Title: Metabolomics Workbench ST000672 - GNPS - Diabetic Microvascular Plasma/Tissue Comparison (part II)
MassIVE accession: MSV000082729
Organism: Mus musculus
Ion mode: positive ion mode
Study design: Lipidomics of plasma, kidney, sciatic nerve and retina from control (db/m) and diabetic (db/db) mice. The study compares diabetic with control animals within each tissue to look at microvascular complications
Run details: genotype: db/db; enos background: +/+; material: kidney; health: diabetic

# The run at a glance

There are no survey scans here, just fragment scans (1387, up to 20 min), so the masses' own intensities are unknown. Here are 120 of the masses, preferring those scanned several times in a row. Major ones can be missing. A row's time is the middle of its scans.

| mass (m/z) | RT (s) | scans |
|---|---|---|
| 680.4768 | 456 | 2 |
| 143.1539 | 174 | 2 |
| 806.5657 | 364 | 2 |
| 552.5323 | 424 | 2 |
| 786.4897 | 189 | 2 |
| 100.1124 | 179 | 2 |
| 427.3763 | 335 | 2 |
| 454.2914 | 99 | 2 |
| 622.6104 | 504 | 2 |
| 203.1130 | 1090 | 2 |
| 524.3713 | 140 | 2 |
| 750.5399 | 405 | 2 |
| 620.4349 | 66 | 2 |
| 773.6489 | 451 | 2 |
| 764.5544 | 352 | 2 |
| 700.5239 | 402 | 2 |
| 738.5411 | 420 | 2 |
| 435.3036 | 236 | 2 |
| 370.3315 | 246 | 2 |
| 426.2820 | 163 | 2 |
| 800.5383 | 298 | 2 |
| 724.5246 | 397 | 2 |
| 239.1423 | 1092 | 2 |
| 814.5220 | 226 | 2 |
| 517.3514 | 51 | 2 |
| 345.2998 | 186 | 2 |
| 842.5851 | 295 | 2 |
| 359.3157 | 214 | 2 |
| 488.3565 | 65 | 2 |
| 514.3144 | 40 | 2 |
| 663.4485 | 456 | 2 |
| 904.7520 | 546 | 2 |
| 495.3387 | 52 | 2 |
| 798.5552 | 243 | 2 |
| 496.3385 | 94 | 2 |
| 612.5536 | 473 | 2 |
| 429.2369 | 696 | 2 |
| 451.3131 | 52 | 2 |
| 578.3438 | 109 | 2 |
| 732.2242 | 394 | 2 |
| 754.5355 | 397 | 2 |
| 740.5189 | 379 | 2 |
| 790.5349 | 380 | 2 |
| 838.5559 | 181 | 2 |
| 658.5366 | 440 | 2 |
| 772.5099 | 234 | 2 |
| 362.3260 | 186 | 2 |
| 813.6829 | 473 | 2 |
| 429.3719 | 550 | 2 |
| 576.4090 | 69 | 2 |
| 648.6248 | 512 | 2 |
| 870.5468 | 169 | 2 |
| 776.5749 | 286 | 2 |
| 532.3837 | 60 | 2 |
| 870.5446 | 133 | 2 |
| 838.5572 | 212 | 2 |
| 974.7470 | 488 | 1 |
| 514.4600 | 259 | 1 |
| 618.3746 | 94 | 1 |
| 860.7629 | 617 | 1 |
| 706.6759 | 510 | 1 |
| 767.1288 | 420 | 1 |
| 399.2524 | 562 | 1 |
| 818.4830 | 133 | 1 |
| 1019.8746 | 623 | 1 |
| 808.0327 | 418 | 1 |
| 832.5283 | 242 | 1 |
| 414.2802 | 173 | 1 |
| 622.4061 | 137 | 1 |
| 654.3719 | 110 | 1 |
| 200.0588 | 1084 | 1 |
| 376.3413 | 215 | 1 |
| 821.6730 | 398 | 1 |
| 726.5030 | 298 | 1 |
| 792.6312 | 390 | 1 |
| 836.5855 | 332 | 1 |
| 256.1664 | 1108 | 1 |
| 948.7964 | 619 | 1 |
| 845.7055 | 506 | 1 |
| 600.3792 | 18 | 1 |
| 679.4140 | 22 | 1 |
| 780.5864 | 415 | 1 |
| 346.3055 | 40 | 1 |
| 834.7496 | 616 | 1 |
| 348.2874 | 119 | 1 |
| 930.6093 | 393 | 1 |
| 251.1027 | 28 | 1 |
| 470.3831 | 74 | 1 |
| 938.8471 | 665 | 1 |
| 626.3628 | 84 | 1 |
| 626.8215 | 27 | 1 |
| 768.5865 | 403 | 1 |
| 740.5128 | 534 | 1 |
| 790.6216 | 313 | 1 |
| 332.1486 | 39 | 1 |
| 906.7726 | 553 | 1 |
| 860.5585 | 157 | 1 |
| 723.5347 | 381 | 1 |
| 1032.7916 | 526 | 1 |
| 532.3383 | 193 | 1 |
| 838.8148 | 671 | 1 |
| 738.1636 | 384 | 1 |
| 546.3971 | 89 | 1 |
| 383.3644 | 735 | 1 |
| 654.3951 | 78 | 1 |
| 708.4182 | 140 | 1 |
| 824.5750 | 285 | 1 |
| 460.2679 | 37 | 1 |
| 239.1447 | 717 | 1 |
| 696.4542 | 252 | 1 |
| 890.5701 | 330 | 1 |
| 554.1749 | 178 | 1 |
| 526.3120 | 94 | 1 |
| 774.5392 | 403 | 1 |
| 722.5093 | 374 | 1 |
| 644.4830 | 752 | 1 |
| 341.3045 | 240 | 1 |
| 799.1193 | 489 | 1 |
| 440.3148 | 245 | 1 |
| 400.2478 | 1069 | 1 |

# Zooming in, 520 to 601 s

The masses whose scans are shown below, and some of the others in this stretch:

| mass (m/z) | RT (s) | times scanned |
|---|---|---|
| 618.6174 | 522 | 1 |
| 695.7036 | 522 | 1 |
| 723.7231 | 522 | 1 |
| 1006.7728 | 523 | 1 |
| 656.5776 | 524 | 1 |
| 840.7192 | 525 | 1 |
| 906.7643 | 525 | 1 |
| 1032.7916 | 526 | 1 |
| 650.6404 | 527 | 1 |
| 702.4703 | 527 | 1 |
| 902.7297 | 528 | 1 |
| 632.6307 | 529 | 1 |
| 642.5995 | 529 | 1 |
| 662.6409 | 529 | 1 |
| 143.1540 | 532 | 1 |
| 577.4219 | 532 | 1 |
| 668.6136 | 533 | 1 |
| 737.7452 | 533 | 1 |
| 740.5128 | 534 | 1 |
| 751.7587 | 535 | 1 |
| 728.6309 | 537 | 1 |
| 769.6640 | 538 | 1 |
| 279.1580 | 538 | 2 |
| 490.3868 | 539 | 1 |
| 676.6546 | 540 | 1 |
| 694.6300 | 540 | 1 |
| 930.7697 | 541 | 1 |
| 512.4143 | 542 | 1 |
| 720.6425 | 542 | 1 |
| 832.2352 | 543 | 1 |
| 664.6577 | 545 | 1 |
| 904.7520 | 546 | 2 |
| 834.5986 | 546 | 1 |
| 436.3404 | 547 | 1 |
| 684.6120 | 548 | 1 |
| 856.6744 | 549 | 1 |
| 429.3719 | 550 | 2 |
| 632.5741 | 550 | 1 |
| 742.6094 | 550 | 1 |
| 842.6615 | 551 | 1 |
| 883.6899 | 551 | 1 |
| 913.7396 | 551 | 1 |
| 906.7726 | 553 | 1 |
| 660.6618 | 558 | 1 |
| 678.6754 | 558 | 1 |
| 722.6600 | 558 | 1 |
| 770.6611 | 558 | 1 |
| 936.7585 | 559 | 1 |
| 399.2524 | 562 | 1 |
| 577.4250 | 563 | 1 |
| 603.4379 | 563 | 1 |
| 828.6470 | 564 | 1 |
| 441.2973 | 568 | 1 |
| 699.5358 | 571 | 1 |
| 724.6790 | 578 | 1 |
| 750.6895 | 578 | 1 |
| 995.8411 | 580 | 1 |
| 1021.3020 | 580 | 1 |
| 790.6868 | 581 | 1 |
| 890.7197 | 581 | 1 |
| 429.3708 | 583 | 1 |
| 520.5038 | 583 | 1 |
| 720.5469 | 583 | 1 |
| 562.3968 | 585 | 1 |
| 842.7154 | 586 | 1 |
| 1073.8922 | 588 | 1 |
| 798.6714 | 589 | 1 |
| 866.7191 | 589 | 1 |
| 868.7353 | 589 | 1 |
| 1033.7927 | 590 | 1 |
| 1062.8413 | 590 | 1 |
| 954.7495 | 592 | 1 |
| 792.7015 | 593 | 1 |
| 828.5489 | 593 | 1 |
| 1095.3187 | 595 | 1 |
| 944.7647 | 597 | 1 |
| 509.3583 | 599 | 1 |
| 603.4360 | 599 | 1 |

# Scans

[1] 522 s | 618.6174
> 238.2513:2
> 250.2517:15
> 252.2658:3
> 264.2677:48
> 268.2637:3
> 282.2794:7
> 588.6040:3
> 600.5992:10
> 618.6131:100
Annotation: Fragments are those of a ceramide. Mass fits Cer 41:1;O2, C41H81NO3, as [M+H-H2O]+. Sum composition; the individual chains are not resolved.
Annotated peaks: 250.2517 = C17H32N+; 264.2677 = C18H34N+; 268.2637 = C17H34NO+; 282.2794 = C18H36NO+; 588.6040 = C40H78NO+; 618.6131 = C41H80NO2+ (precursor)

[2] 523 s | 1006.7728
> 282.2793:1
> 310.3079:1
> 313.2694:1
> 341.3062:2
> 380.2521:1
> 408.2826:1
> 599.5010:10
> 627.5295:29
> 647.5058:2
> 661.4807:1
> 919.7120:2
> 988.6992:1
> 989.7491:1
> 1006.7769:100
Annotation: Best ion formula, uncertain: C59H109NO9P+. (p = 0.64).
Annotated peaks: 341.3062 = C21H41O3+; 599.5010 = C39H67O4+; 919.7120 = C55H100O8P+; 1006.7769 = C59H109NO9P+ (precursor)

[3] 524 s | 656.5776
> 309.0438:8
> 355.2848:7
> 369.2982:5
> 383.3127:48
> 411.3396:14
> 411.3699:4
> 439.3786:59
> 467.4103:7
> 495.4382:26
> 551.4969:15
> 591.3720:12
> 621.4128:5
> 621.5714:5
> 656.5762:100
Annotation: triacylglycerol; TG 36:0; C39H74O6; [M+NH4]+.
Annotated peaks: 355.2848 = C21H39O4+; 369.2982 = C22H41O4+; 439.3786 = C27H51O4+; 467.4103 = C29H55O4+; 495.4382 = C31H59O4+; 656.5762 = C39H78NO6+ (precursor)

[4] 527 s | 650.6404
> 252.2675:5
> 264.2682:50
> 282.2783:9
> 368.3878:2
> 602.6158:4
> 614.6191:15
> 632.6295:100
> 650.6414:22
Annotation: ceramide; Cer 18:1;O2/24:0; C42H83NO3; [M+H]+.
Annotated peaks: 252.2675 = C17H34N+; 264.2682 = C18H34N+; 282.2783 = C18H36NO+; 650.6414 = C42H84NO3+ (precursor)

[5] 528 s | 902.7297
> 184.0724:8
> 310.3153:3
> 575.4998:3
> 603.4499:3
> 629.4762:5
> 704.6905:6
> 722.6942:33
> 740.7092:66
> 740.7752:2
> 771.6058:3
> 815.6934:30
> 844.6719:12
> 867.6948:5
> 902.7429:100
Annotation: Best formula C51H99NO11 as [M+H]+; not identified further.
Annotated peaks: 603.4499 = C33H63O9+; 704.6905 = C46H90NO3+; 722.6942 = C50H90O2+•; 740.7092 = C46H94NO5+; 815.6934 = C48H95O9+; 867.6948 = C51H95O10+

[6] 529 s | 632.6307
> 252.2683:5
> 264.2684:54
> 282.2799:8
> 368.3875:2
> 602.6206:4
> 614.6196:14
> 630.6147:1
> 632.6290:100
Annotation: Appears at about the same time as scan 4, and together they fit one molecule, C42H83NO3, as [M+H]+ there and [M+H-H2O]+ here. That would make the ion C42H82NO2+.
Annotated peaks: 252.2683 = C17H34N+; 264.2684 = C18H34N+; 282.2799 = C18H36NO+; 602.6206 = C41H80NO+; 614.6196 = C42H80NO+; 632.6290 = C42H82NO2+ (precursor)

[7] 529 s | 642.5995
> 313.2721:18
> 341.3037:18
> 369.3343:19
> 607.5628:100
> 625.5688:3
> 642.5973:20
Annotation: Best ion formula, uncertain: C39H80NO5+.
Annotated peaks: 313.2721 = C19H37O3+; 341.3037 = C21H41O3+; 369.3343 = C23H45O3+; 607.5628 = C39H75O4+; 642.5973 = C39H80NO5+ (precursor)

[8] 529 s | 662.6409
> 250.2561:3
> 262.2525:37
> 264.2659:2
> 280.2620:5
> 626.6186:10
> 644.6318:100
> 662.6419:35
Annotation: Ion C43H84NO3+, likely [M+H]+ of C43H83NO3; structure open. (p = 0.98).
Annotated peaks: 262.2525 = C18H32N+; 280.2620 = C18H34NO+; 644.6318 = C43H82NO2+; 662.6419 = C43H84NO3+ (precursor)

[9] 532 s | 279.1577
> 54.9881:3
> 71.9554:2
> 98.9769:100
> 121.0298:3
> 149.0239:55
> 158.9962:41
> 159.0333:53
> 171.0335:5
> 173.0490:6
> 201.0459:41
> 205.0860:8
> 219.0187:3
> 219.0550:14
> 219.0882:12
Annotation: Reads as calcium adduct ion (CaC10H27N2O4+). (p = 0.73)

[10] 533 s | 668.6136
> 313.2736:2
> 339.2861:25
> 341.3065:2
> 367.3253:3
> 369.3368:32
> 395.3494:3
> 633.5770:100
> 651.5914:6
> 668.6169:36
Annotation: Lipid: DG 18:1_20:0 (C41H78O5, [M+NH4]+). Chain lengths come from the fragments; sn-positions and double-bond positions are open.
Annotated peaks: 369.3368 = C23H45O3+; 651.5914 = C41H79O5+; 668.6169 = C41H82NO5+ (precursor)

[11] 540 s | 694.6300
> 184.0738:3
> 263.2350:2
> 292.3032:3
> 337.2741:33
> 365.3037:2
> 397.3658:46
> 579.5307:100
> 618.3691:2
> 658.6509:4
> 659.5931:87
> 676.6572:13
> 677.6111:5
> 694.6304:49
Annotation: Lipid: DG 18:2_22:0 (C43H80O5, [M+NH4]+). Chain lengths come from the fragments; sn-positions and double-bond positions are open.
Annotated peaks: 337.2741 = C21H37O3+; 397.3658 = C25H49O3+; 579.5307 = C37H71O4+; 659.5931 = C43H79O4+; 677.6111 = C43H81O5+; 694.6304 = C43H84NO5+ (precursor)

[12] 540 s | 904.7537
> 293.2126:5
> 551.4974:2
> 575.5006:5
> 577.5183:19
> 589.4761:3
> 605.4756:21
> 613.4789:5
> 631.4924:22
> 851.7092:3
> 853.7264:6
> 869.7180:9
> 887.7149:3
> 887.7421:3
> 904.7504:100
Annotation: C55H98O8, [M+NH4]+: TG 52:4;O2 or an isomer (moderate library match).
Annotated peaks: 293.2126 = C18H29O3+; 577.5183 = C37H69O4+; 605.4756 = C37H65O6+; 631.4924 = C39H67O6+; 904.7504 = C55H102NO8+ (precursor)

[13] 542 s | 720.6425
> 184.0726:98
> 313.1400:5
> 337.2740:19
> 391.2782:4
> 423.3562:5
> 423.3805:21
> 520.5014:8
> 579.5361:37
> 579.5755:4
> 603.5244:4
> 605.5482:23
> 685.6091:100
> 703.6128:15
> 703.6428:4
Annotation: Level 3: DG 18:2_24:1 | C45H82O5 | [M+NH4]+. Double-bond positions are not determined.
Annotated peaks: 337.2740 = C21H37O3+; 423.3805 = C27H51O3+; 579.5361 = C37H71O4+; 605.5482 = C39H73O4+; 685.6091 = C45H81O4+

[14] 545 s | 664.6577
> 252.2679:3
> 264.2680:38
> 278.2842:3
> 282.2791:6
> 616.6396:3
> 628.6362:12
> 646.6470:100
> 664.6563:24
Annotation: ceramide; Cer 18:1;O2/25:0; C43H85NO3; [M+H]+. Double-bond positions are not determined.
Annotated peaks: 264.2680 = C18H34N+; 282.2791 = C18H36NO+; 628.6362 = C43H82NO+; 646.6470 = C43H84NO2+; 664.6563 = C43H86NO3+ (precursor)

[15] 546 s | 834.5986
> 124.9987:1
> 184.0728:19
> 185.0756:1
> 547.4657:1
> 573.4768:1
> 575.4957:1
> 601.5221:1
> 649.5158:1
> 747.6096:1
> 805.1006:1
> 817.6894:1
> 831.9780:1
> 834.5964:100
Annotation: PC 40:6, C48H84NO8P, [M+H]+; phosphatidylcholine by its class-specific fragments.
Annotated peaks: 124.9987 = C2H6O4P+; 834.5964 = C48H85NO8P+ (precursor)

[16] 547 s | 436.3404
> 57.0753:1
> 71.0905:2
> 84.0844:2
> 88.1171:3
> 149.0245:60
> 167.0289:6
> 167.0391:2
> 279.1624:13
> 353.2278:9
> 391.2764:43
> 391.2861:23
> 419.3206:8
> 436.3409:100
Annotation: Ion C26H46NO4+, likely [M+NH4]+ of C26H42O4; structure open. (p = 0.90). Class: Benzene and substituted derivatives.
Annotated peaks: 149.0245 = C8H5O3+; 391.2861 = C24H39O4+; 436.3409 = C26H46NO4+ (precursor)

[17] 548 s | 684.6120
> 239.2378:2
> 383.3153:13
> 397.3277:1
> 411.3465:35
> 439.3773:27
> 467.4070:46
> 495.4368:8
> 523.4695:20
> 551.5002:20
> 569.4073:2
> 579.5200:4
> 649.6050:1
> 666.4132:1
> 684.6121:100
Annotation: [M+NH4]+ of TG 38:0, C41H78O6 (rule-based lipid annotation).
Annotated peaks: 383.3153 = C23H43O4+; 411.3465 = C25H47O4+; 439.3773 = C27H51O4+; 467.4070 = C29H55O4+; 523.4695 = C33H63O4+; 551.5002 = C35H67O4+; 684.6121 = C41H82NO6+ (precursor)

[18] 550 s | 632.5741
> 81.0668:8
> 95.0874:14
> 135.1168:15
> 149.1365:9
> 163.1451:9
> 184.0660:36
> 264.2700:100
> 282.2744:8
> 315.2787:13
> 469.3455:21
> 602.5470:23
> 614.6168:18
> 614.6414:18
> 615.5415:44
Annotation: Small ions: 135.1168 C10H15+. Formula: undetermined. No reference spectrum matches.

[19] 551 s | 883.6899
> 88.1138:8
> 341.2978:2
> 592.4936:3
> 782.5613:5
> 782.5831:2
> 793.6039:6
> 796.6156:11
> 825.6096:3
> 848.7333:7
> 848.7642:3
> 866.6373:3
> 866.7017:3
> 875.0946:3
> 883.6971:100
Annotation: Best ion formula, uncertain: C50H96N2O8P+. Another ion of the same compound would help confirm this.

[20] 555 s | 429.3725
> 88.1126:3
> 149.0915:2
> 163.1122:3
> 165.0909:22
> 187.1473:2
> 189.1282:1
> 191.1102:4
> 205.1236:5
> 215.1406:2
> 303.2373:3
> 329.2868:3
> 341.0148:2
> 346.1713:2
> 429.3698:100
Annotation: Small ions: 149.0915 C5H13N2O3+, 88.1126 C5H14N+. Formula: undetermined. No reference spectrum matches.

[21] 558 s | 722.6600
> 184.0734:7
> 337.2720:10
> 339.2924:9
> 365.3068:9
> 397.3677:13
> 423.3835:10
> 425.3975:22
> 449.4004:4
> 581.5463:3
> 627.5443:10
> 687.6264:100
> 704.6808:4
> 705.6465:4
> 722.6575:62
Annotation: Level 3: DG 42:2 | C45H84O5 | [M+NH4]+.
Annotated peaks: 337.2720 = C21H37O3+; 365.3068 = C23H41O3+; 397.3677 = C25H49O3+; 423.3835 = C27H51O3+; 425.3975 = C27H53O3+; 687.6264 = C45H83O4+; 722.6575 = C45H88NO5+ (precursor)

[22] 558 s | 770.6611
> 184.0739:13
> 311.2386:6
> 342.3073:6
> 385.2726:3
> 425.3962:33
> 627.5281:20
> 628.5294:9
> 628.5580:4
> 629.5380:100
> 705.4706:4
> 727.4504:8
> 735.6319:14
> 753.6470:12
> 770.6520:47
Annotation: Ion formula C49H88NO5+; adduct and structure open. (p = 0.98). Class: Glycerolipids.
Annotated peaks: 311.2386 = C22H31O+; 425.3962 = C27H53O3+; 629.5380 = C40H71NO4+•; 735.6319 = C49H83O4+

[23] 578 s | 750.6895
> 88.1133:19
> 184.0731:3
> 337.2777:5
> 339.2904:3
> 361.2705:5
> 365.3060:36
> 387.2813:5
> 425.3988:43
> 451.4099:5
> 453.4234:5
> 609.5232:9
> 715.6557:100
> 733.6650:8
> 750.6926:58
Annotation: Best ion formula, uncertain: C47H92NO5+. A better scan would help confirm this. (p = 0.56).
Annotated peaks: 365.3060 = C23H41O3+; 425.3988 = C27H53O3+; 715.6557 = C47H87O4+; 750.6926 = C47H92NO5+ (precursor)

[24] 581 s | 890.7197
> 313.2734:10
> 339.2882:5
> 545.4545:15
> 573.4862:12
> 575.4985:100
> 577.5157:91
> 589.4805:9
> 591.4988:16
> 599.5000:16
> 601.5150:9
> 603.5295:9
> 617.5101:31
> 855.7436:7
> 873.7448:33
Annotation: Ion formula C57H96NO6+; adduct and structure open. (p = 0.96). Class: Glycerolipids.
Annotated peaks: 313.2734 = C19H37O3+; 339.2882 = C21H39O3+; 545.4545 = C35H61O4+; 573.4862 = C37H65O4+; 577.5157 = C37H69O4+; 589.4805 = C37H65O5+; 591.4988 = C37H67O5+; 599.5000 = C39H67O4+; 601.5150 = C39H69O4+; 617.5101 = C39H69O5+

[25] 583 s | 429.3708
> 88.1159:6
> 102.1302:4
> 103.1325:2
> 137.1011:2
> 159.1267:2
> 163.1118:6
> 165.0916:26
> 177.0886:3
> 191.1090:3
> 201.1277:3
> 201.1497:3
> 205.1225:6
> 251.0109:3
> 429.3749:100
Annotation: Ion formula C29H49O2+; adduct and structure open. A better scan would help confirm this. (p = 0.94).
Annotated peaks: 163.1118 = C11H15O+; 165.0916 = C10H13O2+; 201.1277 = C14H17O+; 205.1225 = C13H17O2+; 429.3749 = C29H49O2+ (precursor)

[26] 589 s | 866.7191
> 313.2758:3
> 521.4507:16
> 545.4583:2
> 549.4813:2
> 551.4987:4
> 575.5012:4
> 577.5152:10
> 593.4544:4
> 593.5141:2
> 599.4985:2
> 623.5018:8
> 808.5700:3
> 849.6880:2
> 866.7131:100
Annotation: Lipid: TG 52:7 (C55H92O6, [M+NH4]+). Only the total of carbons and double bonds is known.
Annotated peaks: 313.2758 = C19H37O3+; 545.4583 = C35H61O4+; 575.5012 = C37H67O4+; 577.5152 = C37H69O4+; 593.4544 = C39H61O4+; 593.5141 = C37H69O5+; 623.5018 = C41H67O4+

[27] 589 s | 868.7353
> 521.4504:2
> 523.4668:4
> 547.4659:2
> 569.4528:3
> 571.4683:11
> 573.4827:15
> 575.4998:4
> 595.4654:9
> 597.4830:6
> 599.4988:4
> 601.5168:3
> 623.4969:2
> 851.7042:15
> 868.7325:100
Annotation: Ion formula C55H98NO6+; adduct and structure open. A better scan would help confirm this.

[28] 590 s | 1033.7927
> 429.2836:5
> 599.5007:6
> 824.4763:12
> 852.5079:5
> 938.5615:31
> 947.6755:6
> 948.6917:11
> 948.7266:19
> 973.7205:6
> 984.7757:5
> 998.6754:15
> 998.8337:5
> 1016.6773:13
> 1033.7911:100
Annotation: Best ion formula, uncertain: C67H105N2O6+. Another ion of the same compound would help confirm this.

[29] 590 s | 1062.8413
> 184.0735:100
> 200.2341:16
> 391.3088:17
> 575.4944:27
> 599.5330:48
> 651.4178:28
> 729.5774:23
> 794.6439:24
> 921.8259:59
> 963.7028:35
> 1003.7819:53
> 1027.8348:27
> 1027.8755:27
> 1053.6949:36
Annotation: Precursor loses C2H8NO4P to 921.8259. Formula: undetermined. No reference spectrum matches.

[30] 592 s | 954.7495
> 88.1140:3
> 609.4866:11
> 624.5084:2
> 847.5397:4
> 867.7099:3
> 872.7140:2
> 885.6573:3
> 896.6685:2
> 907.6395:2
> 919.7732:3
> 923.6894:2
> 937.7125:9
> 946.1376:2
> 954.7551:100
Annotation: Best ion formula, uncertain: C62H100NO6+.

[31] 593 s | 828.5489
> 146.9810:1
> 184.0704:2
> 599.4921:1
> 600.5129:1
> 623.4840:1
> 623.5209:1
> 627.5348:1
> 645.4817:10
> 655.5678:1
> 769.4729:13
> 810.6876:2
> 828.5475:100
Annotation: Ion C46H80NNaO8P+, likely [M+Na]+ of C46H80NO8P; structure open. (p = 0.90). Class: Glycerophospholipids.
Annotated peaks: 146.9810 = C2H5NaO4P+; 769.4729 = C43H71NaO8P+; 828.5475 = C46H80NNaO8P+ (precursor)

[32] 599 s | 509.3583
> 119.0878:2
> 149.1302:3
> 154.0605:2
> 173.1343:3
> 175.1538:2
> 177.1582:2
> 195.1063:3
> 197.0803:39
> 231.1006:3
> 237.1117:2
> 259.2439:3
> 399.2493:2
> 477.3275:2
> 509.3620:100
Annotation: Best ion formula, uncertain: C33H49O4+. (p = 0.59).
Annotated peaks: 197.0803 = C10H13O4+; 231.1006 = C14H15O3+; 237.1117 = C13H17O4+; 259.2439 = C19H31+; 509.3620 = C33H49O4+ (precursor)

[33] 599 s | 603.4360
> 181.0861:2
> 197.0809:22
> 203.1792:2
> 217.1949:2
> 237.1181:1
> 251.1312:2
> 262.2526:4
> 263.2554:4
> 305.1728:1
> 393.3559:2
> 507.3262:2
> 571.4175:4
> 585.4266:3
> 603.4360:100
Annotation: Precursor loses H2O to 585.4266. Tentative formulas, best first: C32H63N2O6S+, score 0.13. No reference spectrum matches.

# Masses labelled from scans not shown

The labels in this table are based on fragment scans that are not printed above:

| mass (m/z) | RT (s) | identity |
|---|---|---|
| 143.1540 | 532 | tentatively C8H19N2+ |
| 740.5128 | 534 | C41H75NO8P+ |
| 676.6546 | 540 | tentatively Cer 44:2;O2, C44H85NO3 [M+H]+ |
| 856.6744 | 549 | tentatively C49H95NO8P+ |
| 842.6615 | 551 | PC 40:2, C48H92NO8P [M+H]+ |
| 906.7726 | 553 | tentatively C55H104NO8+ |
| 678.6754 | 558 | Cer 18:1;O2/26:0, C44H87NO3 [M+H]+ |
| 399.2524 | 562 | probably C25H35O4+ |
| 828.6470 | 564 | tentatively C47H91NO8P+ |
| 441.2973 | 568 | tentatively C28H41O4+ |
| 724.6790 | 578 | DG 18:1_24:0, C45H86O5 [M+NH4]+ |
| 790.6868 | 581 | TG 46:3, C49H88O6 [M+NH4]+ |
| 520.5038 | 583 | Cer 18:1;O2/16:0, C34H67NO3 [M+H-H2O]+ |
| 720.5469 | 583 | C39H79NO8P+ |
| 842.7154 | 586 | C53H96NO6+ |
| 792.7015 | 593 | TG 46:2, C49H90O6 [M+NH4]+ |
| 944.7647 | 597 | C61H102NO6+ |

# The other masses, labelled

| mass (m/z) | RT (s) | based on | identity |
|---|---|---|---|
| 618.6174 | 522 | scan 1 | Cer 41:1;O2, C41H81NO3 [M+H-H2O]+ |
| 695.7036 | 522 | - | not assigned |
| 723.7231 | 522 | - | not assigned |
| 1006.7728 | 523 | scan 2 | tentatively C59H109NO9P+ |
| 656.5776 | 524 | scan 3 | TG 36:0, C39H74O6 [M+NH4]+ |
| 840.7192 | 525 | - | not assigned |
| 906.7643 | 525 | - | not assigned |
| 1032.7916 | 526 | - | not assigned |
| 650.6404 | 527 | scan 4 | Cer 18:1;O2/24:0, C42H83NO3 [M+H]+ |
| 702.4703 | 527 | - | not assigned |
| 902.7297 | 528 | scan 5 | probably C51H99NO11 [M+H]+ |
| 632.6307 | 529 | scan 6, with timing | probably [M+H-H2O]+ of the molecule that gives 650.6404 (Cer 18:1;O2/24:0) |
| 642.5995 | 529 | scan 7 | tentatively C39H80NO5+ |
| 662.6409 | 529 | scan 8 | probably C43H83NO3 [M+H]+ |
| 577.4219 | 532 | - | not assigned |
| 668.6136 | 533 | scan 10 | DG 18:1_20:0, C41H78O5 [M+NH4]+ |
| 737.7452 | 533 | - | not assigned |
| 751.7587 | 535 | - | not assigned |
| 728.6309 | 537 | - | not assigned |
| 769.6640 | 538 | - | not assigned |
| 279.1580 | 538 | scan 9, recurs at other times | probably a calcium adduct ion (perhaps background, or a peak's tail) |
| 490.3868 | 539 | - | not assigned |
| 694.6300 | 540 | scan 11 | DG 18:2_22:0, C43H80O5 [M+NH4]+ |
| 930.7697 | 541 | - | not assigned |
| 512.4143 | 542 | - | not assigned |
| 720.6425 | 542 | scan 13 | DG 18:2_24:1, C45H82O5 [M+NH4]+ |
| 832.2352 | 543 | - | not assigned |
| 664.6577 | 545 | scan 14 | Cer 18:1;O2/25:0, C43H85NO3 [M+H]+ |
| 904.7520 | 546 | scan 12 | tentatively TG 52:4;O2 or an isomer, C55H98O8 [M+NH4]+ |
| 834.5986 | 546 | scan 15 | PC 40:6, C48H84NO8P [M+H]+ |
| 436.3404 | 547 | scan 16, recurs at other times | probably C26H42O4 [M+NH4]+ (perhaps background, or a peak's tail) |
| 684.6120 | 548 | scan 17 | TG 38:0, C41H78O6 [M+NH4]+ |
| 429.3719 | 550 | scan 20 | not assigned |
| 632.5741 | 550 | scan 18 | not assigned |
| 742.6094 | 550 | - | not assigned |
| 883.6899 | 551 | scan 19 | tentatively C50H96N2O8P+ |
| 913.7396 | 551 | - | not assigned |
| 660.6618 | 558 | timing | probably [M+H-H2O]+ of the molecule that gives 678.6754 (Cer 18:1;O2/26:0) |
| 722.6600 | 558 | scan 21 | DG 42:2, C45H84O5 [M+NH4]+ |
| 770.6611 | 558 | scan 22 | C49H88NO5+ |
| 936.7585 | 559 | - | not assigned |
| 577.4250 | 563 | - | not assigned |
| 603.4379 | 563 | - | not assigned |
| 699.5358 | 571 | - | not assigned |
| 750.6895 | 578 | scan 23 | tentatively C47H92NO5+ |
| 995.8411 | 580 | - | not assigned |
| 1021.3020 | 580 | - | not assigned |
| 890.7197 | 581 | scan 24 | C57H96NO6+ |
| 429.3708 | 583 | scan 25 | probably C29H49O2+ |
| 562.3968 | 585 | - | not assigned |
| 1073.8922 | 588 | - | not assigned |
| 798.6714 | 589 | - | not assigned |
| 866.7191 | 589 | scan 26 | TG 52:7, C55H92O6 [M+NH4]+ |
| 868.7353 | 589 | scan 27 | probably C55H98NO6+ |
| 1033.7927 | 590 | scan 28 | tentatively C67H105N2O6+ |
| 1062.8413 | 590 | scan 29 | not assigned |
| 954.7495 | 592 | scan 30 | tentatively C62H100NO6+ |
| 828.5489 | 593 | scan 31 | probably C46H80NO8P [M+Na]+ |
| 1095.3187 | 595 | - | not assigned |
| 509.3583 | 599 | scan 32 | tentatively C33H49O4+ |
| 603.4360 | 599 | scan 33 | not assigned |

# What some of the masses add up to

- At 527 s, 2 masses probably come from one molecule, Cer 18:1;O2/24:0 (C42H83NO3): 650.6404 [M+H]+ and 632.6307 [M+H-H2O]+.
- At 558 s, 2 masses probably come from one molecule, Cer 18:1;O2/26:0 (C44H87NO3): 678.6754 [M+H]+ and 660.6618 [M+H-H2O]+.